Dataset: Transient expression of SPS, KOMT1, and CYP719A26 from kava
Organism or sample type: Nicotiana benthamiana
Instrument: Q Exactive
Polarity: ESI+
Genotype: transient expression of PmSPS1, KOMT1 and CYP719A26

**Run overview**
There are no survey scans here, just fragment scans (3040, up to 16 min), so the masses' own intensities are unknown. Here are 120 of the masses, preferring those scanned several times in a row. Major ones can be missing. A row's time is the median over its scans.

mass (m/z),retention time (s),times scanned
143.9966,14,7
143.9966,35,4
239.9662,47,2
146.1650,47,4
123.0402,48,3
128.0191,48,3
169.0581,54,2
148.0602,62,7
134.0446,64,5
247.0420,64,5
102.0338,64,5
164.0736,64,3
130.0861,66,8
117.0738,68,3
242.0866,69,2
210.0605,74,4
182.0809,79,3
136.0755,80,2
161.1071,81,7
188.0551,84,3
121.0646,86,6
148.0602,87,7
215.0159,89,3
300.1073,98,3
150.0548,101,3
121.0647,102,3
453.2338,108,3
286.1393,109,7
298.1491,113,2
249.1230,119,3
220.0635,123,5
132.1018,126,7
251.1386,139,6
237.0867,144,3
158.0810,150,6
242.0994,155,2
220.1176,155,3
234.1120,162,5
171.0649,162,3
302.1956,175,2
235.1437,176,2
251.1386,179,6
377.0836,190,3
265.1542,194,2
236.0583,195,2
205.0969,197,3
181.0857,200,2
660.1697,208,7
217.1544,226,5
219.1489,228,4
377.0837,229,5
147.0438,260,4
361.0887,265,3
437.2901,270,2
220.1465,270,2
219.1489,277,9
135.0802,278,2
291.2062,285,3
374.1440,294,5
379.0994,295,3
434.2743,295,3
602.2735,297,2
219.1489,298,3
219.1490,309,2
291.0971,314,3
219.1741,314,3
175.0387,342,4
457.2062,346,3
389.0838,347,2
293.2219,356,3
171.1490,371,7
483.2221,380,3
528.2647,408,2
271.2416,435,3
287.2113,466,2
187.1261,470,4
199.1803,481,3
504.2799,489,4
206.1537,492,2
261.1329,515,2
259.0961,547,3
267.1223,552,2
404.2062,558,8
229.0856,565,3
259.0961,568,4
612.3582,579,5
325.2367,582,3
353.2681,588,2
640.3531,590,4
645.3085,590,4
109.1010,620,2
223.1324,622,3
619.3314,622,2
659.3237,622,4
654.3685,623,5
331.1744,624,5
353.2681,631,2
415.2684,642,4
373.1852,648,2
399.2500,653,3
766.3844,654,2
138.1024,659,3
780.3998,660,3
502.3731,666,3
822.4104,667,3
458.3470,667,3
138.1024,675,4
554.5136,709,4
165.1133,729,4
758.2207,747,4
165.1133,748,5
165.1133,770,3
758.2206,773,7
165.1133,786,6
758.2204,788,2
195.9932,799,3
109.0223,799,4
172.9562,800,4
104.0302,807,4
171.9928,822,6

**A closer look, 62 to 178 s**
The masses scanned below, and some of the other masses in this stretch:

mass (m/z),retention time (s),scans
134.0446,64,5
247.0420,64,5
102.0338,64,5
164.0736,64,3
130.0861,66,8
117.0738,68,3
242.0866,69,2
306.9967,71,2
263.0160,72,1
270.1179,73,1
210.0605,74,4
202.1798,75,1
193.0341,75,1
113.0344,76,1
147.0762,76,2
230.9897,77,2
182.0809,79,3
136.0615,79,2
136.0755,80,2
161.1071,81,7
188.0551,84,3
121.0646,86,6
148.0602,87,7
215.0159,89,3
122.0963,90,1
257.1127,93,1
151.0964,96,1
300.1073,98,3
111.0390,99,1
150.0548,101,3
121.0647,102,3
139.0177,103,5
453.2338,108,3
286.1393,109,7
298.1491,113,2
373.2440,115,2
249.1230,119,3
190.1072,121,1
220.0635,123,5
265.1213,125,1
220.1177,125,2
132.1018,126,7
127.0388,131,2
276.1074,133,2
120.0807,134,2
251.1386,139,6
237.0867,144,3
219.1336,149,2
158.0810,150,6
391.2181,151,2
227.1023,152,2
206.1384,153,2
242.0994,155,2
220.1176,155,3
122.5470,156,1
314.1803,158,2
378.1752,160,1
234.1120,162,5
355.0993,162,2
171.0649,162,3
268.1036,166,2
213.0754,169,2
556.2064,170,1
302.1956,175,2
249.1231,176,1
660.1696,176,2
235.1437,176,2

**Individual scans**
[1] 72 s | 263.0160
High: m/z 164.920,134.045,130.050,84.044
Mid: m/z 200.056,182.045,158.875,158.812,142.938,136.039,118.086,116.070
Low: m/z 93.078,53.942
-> Ion formula C7H12KO8+; adduct and structure open. This ion alone may not settle the call. Much of the strong signal is not assigned to this ion.

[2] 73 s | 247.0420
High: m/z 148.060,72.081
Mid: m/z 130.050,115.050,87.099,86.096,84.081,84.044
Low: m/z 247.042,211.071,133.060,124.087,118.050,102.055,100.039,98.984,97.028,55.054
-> Ion formula C7H12NaO8+; adduct and structure open. A better scan would help confirm this. Much of the strong signal is not assigned to this ion.

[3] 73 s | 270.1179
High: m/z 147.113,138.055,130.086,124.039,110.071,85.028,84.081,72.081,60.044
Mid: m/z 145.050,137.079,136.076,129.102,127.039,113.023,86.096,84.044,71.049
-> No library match. Formula: undetermined. Fragments with one fitting formula: 147.113 C6H15N2O2+, 130.086 C6H12NO2+, 129.102 C6H13N2O+, 110.071 C5H8N3+, 72.081 C4H10N+, 71.049 C4H7O+, 60.044 C2H6NO+. Possible markers: 110.071 (histidine immonium).

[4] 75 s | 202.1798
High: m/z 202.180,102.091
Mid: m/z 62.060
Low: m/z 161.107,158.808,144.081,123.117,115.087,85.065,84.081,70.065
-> [M+H]+ of C11H23NO2, probably 4-Hydroxy-1-(2-hydroxyethyl)-2,2,6,6-tetramethylpiperidine, CC1(C)CC(O)CC(C)(C)N1CCO. Likely class: Piperidines.
Annotated peaks:
  202.180 C11H24NO2+ precursor
  102.091 C5H12NO+
  84.081 C5H10N+ tetrahydropyridinium (piperidine type)
  62.060 C2H8NO+
Structure candidates for C11H23NO2 [M+H]+, most likely first:
  4-Hydroxy-1-(2-hydroxyethyl)-2,2,6,6-tetramethylpiperidine, CC1(C)CC(O)CC(C)(C)N1CCO 0.77
  1-(2-hydroxyethyl)-2,2,5,6-tetramethylpiperidin-4-ol, CC1C(O)CC(C)(C)N(CCO)C1C 0.04
  1-(2-hydroxyethyl)-2,2,5,5-tetramethylpiperidin-4-ol, CC1(C)CN(CCO)C(C)(C)CC1O 0.04
  not listed 0.15

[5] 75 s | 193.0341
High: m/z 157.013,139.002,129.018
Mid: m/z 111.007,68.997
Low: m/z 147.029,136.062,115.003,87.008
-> Putatively Citric acid (C6H8O7, [M+H]+): O=C(O)CC(O)(CC(=O)O)C(=O)O.
Annotated peaks:
  157.013 C6H5O5+ (2 H2O lost)
  147.029 C5H7O5+ (CH2O2 lost)
  129.018 C5H5O4+ (CH2O2 + H2O lost)
  115.003 C4H3O4+ (C2H6O3 lost)
  111.007 C5H3O3+
  87.008 C3H3O3+
  68.997 C3HO2+

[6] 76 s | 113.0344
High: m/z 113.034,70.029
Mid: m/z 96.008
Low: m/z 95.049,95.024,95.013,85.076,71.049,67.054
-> [M+H]+ of C4H4N2O2, probably Uracil, O=c1cc[nH]c(=O)[nH]1.
Annotated peaks:
  113.034 C4H5N2O2+ precursor
  96.008 C4H2NO2+ (NH3 lost)
  95.024 C4H3N2O+ (H2O lost)
  70.029 C3H4NO+ (HNCO lost)
Structure candidates for C4H4N2O2 [M+H]+, most likely first:
  Uracil, O=c1cc[nH]c(=O)[nH]1 0.81
  not listed 0.19

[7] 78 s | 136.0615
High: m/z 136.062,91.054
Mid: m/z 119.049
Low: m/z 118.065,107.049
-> Ion formula C5H6N5+; adduct and structure open.

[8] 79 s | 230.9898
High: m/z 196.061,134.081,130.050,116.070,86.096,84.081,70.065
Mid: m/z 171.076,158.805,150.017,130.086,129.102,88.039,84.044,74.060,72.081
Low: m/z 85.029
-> Comes out with scan 5, and together they fit one molecule, C6H8O7, as [M+H]+ there and [M+K]+ here. From this scan alone: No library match. Formula: undetermined.

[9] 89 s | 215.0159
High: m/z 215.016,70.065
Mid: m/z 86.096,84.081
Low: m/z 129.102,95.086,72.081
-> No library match. Formula: undetermined.

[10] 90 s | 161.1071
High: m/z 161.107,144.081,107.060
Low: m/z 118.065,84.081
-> [M+H]+ of C10H12N2, probably Anatabine, C1=CCC(c2cccnc2)NC1.
Annotated peaks:
  161.107 C10H13N2+ precursor
  144.081 C10H10N+ (NH3 lost)
  107.060 C6H7N2+ (C4H6 lost)
Structure candidates for C10H12N2 [M+H]+, most likely first:
  Anatabine, C1=CCC(c2cccnc2)NC1 0.90
  not listed 0.10

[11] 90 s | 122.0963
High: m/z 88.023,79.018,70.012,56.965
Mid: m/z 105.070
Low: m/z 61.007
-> Tentative composition C8H12N+. This spectrum alone may not be enough to confirm it. Much of the strong signal is not assigned to this ion.

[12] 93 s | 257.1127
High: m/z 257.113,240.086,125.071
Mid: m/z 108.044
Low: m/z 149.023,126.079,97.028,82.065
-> Tentatively 1-(beta-Ribofuranosyl)-1,4-dihydronicotinamide, NC(=O)C1=CN(C2OC(CO)C(O)C2O)C=CC1 (C11H16N2O5, [M+H]+).
Annotated peaks:
  257.113 C11H17N2O5+ precursor
  240.086 C11H14NO5+ (NH3 lost)
  149.023 C8H5O3+
  125.071 C6H9N2O+
  108.044 C6H6NO+
  82.065 C5H8N+
Structure candidates for C11H16N2O5 [M+H]+, most likely first:
  1-(beta-Ribofuranosyl)-1,4-dihydronicotinamide, NC(=O)C1=CN(C2OC(CO)C(O)C2O)C=CC1 0.59
  NC(=O)C1=CN(C2(O)COC(CO)C2O)C=CC1 0.03
  not listed 0.38

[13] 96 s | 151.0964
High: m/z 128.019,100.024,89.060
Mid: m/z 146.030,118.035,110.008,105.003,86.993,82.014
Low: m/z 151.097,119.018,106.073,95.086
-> [M+H]+ of C6H14O4, probably Triethylene glycol, OCCOCCOCCO. Likely class: Organooxygen compounds.
Annotated peaks:
  151.097 C6H15O4+ precursor
  89.060 C4H9O2+ from *CCOCCO
Structure candidates for C6H14O4 [M+H]+, most likely first:
  Triethylene glycol, OCCOCCOCCO 0.79
  not listed 0.21

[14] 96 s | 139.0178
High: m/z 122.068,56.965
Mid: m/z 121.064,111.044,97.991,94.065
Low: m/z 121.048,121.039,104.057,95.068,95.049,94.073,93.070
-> Probably not a sample metabolite as such: calcium adduct ion, CaC4H7N2O+.

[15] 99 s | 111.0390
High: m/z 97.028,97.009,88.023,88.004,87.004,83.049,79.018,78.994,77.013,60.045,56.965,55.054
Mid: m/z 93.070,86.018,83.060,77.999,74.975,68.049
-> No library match. Formula: undetermined. Fragments with one fitting formula: 60.045 C2H6NO+.

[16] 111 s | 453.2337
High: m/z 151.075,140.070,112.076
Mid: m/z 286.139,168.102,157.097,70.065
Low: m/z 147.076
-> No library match. Candidate ion formulas, none certain: C21H33N4O7+ 0.60. If right, neutral C21H32N4O7, [M+H]+. Assuming C21H33N4O7+: assigned product ions: 286.139 C12H20N3O5+, 168.102 C9H14NO2+, 157.097 C7H13N2O2+, 151.075 C9H11O2+, 140.070 C7H10NO2+, 112.076 C6H10NO+, 70.065 C4H8N+.

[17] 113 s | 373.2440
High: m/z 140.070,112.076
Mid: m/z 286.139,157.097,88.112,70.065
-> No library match. Candidate ion formulas, none certain: C17H33N4O5+ 0.80. If right, neutral C17H32N4O5, [M+H]+. Assuming C17H33N4O5+: fragments: 286.139 C12H20N3O5+, 157.097 C7H13N2O2+, 140.070 C7H10NO2+, 112.076 C6H10NO+, 88.112 C5H14N+, 70.065 C4H8N+.

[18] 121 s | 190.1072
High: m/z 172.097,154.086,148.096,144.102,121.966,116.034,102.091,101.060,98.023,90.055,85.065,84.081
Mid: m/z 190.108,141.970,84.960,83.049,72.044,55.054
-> Ion formula C8H16NO4+; adduct and structure open.
Annotated peaks:
  190.108 C8H16NO4+ precursor
  172.097 C8H14NO3+ (H2O lost)
  154.086 C8H12NO2+ (2 H2O lost)
  148.096 C6H14NO3+ (C2H2O lost)
  144.102 C7H14NO2+ (CH2O2 lost)
  116.034 C4H6NO3+ (C4H10O lost)
  102.091 C5H12NO+ (C3H4O3 lost)
  101.060 C5H9O2+ (C3H7NO2 lost)
  98.023 C4H4NO2+
  90.055 C3H8NO2+
  85.065 C5H9O+
  84.081 C5H10N+
  83.049 C5H7O+
  72.044 C3H6NO+
  55.054 C4H7+

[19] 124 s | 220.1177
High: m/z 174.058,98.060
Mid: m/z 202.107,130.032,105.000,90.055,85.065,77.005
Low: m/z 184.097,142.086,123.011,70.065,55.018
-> Ion formula C9H18NO5+; adduct and structure open. Much of the strong signal is not assigned to this ion.

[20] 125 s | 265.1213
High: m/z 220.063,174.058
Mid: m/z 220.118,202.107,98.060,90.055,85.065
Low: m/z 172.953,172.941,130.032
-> Tentative composition C10H21N2O4S+.
Annotated peaks:
  220.063 C8H14NO4S+ (C2H7N lost)
  202.107 C9H16NO4+ (CH5NS lost)
  174.058 C7H12NO2S+ (C3H9NO2 lost)
  130.032 C5H8NOS+
  98.060 C5H8NO+
  90.055 C3H8NO2+
  85.065 C5H9O+

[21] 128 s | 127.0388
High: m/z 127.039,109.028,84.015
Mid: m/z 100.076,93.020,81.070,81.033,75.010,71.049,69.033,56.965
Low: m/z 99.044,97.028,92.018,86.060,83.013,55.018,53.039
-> Ion formula C6H7O3+; adduct and structure open. May be an in-source fragment.

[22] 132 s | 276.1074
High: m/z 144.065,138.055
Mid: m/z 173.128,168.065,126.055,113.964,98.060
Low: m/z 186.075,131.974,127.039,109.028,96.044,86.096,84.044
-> [M+H-H2O]+ of C11H19NO8, probably N-Acetylmuramic Acid, CC(=O)NC1C(O)OC(CO)C(O)C1OC(C)C(=O)O. Likely class: Organooxygen compounds.
Annotated peaks:
  186.075 C8H12NO4+ (C3H6O3 lost)
  168.065 C8H10NO3+
  144.065 C6H10NO3+
  138.055 C7H8NO2+
  126.055 C6H8NO2+
  98.060 C5H8NO+
  96.044 C5H6NO+
  84.044 C4H6NO+
Structure candidates, most likely first:
  N-Acetylmuramic Acid, CC(=O)NC1C(O)OC(CO)C(O)C1OC(C)C(=O)O as [M+H-H2O]+ 0.76
  CC(O)=NC1C2OCC(O2)C(O)C1OC(C)C(=O)O as [M+H]+ 0.13
  not listed 0.11

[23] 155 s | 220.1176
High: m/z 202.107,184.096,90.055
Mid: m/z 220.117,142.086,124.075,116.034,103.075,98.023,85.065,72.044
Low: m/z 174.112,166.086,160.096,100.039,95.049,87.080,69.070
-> [M+H]+, C9H17NO5, CC(C)(CO)C(O)C(=O)NCCC(=O)O, pantothenic acid [level 2] Stereochemistry is not determined. (Organic oxygen compounds > Organooxygen compounds).
Annotated peaks:
  220.117 C9H18NO5+ precursor
  202.107 C9H16NO4+ (H2O lost)
  184.096 C9H14NO3+ (2 H2O lost)
  174.112 C8H16NO3+ (CH2O2 lost)
  166.086 C9H12NO2+ (3 H2O lost)
  160.096 C7H14NO3+ from *CNC(=O)C(O)C(C)(C)CO
  142.086 C7H12NO2+ (C2H6O3 lost)
  124.075 C7H10NO+
  116.034 C4H6NO3+ from *C(=O)NCCC(=O)O
  103.075 C5H11O2+ from *C(O)C(C)(C)CO
  100.039 C4H6NO2+
  98.023 C4H4NO2+
  95.049 C6H7O+
  90.055 C3H8NO2+
  87.080 C5H11O+
  85.065 C5H9O+
  72.044 C3H6NO+
  69.070 C5H9+

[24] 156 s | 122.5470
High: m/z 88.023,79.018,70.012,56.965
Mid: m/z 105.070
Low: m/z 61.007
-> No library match. Formula: undetermined.

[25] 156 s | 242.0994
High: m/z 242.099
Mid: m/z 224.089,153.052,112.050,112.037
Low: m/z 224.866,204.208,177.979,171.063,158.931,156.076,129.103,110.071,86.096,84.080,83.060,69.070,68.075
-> Elutes with scan 23, and together they fit one molecule, C9H17NO5, as [M+H]+ there and [M+Na]+ here. [M+Na]+ of C9H17NO5, probably pantothenic acid, CC(C)(CO)C(O)C(=O)NCCC(=O)O.
Annotated peaks:
  242.099 C9H17NNaO5+ precursor
  224.089 C9H15NNaO4+ (H2O lost)
  171.063 C6H12NaO4+ (C3H5NO lost)
  153.052 C6H10NaO3+ (C3H7NO2 lost)
  112.037 C3H7NNaO2+
  86.096 C5H12N+
  84.080 C5H10N+
  69.070 C5H9+
Structure candidates for C9H17NO5 [M+Na]+, most likely first:
  pantothenic acid, CC(C)(CO)C(O)C(=O)NCCC(=O)O 0.80
  not listed 0.20

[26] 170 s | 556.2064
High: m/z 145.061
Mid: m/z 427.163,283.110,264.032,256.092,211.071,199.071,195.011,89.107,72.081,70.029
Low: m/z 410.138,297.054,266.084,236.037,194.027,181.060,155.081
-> Ion C23H34N5O9S+, likely [M+H]+ of C23H33N5O9S; structure open. Likely class: Carboxylic acids and derivatives.
Annotated peaks:
  427.163 C18H27N4O6S+
  264.032 C12H10NO4S+
  256.092 C10H14N3O5+
  236.037 C11H10NO3S+
  211.071 C9H11N2O4+
  199.071 C8H11N2O4+
  195.011 C9H7O3S+
  181.060 C8H9N2O3+
  155.081 C7H11N2O2+
  145.061 C5H9N2O3+
  89.107 C4H13N2+
  72.081 C4H10N+
  70.029 C3H4NO+

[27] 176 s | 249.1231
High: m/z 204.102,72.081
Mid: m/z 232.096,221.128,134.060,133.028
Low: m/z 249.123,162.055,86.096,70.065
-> Ion formula C13H17N2O3+; adduct and structure open.
Annotated peaks:
  249.123 C13H17N2O3+ precursor
  232.096 C13H14NO3+ (NH3 lost)
  221.128 C12H17N2O2+ (CO lost)
  204.102 C12H14NO2+ (CH3NO lost)
  162.055 C9H8NO2+ (C4H9NO lost)
  134.060 C8H8NO+
  133.028 C8H5O2+
  72.081 C4H10N+
Structure candidates for C13H16N2O3 [M+H]+, most likely first:
  NCCCCNC(=O)C=CC1=CC(=O)C(=O)C=C1 (in silico) 0.17
  not listed 0.83

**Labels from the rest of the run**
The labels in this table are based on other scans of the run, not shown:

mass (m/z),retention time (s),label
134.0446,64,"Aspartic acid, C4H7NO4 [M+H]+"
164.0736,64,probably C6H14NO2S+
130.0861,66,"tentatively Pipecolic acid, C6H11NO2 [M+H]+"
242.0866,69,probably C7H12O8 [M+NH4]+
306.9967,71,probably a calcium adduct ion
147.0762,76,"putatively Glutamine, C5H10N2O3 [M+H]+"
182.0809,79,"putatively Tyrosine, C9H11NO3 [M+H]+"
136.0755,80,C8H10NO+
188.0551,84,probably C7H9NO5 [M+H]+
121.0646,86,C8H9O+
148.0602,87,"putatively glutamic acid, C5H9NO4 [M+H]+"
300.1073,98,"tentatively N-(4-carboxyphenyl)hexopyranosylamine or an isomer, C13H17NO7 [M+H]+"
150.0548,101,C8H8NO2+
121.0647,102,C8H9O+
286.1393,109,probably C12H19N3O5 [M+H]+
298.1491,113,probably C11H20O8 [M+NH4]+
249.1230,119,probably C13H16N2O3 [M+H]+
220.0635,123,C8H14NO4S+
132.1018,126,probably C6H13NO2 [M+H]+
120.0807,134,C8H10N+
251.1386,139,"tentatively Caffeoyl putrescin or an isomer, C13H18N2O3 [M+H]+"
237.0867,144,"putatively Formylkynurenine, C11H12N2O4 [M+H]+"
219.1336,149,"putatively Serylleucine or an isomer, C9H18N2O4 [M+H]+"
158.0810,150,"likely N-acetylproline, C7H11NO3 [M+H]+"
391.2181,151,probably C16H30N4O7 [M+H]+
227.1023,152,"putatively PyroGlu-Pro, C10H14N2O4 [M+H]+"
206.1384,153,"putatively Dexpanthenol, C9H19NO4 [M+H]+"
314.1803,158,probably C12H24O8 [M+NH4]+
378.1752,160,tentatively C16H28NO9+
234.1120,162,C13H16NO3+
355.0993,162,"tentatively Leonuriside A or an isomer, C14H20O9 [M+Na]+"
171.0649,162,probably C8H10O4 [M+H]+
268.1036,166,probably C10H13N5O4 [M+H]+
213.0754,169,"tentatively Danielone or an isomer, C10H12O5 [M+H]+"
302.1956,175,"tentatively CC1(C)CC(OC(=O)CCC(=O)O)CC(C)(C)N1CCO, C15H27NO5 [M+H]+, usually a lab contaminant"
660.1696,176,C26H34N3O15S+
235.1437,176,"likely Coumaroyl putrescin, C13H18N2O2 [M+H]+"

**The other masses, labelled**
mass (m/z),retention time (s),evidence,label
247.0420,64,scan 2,probably C7H12NaO8+ (the spectrum may be mixed)
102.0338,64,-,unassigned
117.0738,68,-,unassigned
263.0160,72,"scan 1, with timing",probably [M+K]+ of the molecule that gives 242.0866 (C7H12O8)
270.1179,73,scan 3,unassigned
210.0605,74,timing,probably [M+NH4]+ of the molecule that gives 193.0341 (putatively Citric acid)
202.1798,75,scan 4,"likely 4-Hydroxy-1-(2-hydroxyethyl)-2,2,6,6-tetramethylpiperidine, C11H23NO2 [M+H]+, usually a lab contaminant"
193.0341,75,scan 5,"putatively Citric acid, C6H8O7 [M+H]+"
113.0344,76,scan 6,"likely Uracil, C4H4N2O2 [M+H]+"
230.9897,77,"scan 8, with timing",probably [M+K]+ of the molecule that gives 193.0341 (putatively Citric acid)
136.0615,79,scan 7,probably C5H6N5+
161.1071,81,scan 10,"likely Anatabine, C10H12N2 [M+H]+"
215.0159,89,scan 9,unassigned
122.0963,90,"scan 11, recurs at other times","tentatively C8H12N+ (the spectrum may be mixed) (perhaps background, or a peak's tail)"
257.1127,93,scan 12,"tentatively 1-(beta-Ribofuranosyl)-1,4-dihydronicotinamide, C11H16N2O5 [M+H]+"
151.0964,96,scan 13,"likely Triethylene glycol, C6H14O4 [M+H]+, usually a lab contaminant"
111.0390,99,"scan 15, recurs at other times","unassigned (perhaps background, or a peak's tail)"
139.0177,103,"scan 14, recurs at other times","probably a calcium adduct ion (perhaps background, or a peak's tail)"
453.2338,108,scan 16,unassigned
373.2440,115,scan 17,unassigned
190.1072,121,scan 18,C8H16NO4+
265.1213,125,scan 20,tentatively C10H21N2O4S+
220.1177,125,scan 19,probably C9H18NO5+ (the spectrum may be mixed)
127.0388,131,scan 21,probably C6H7O3+
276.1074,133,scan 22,"likely N-Acetylmuramic Acid, C11H19NO8 [M+H-H2O]+"
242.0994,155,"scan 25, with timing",probably [M+Na]+ of the molecule that gives 220.1176 (putatively pantothenic acid)
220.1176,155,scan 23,"putatively pantothenic acid, C9H17NO5 [M+H]+"
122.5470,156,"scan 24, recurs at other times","unassigned (perhaps background, or a peak's tail)"
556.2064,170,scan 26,probably C23H33N5O9S [M+H]+
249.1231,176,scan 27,C13H17N2O3+

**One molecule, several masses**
- At 69 s, 2 masses probably come from one molecule, C7H12O8: 242.0866 [M+NH4]+ and 263.0160 [M+K]+.
- At 75 s, 3 masses probably come from one molecule, putatively Citric acid (C6H8O7): 193.0341 [M+H]+, 210.0605 [M+NH4]+ and 230.9897 [M+K]+.
- At 155 s, 2 masses probably come from one molecule, putatively pantothenic acid (C9H17NO5): 220.1176 [M+H]+ and 242.0994 [M+Na]+.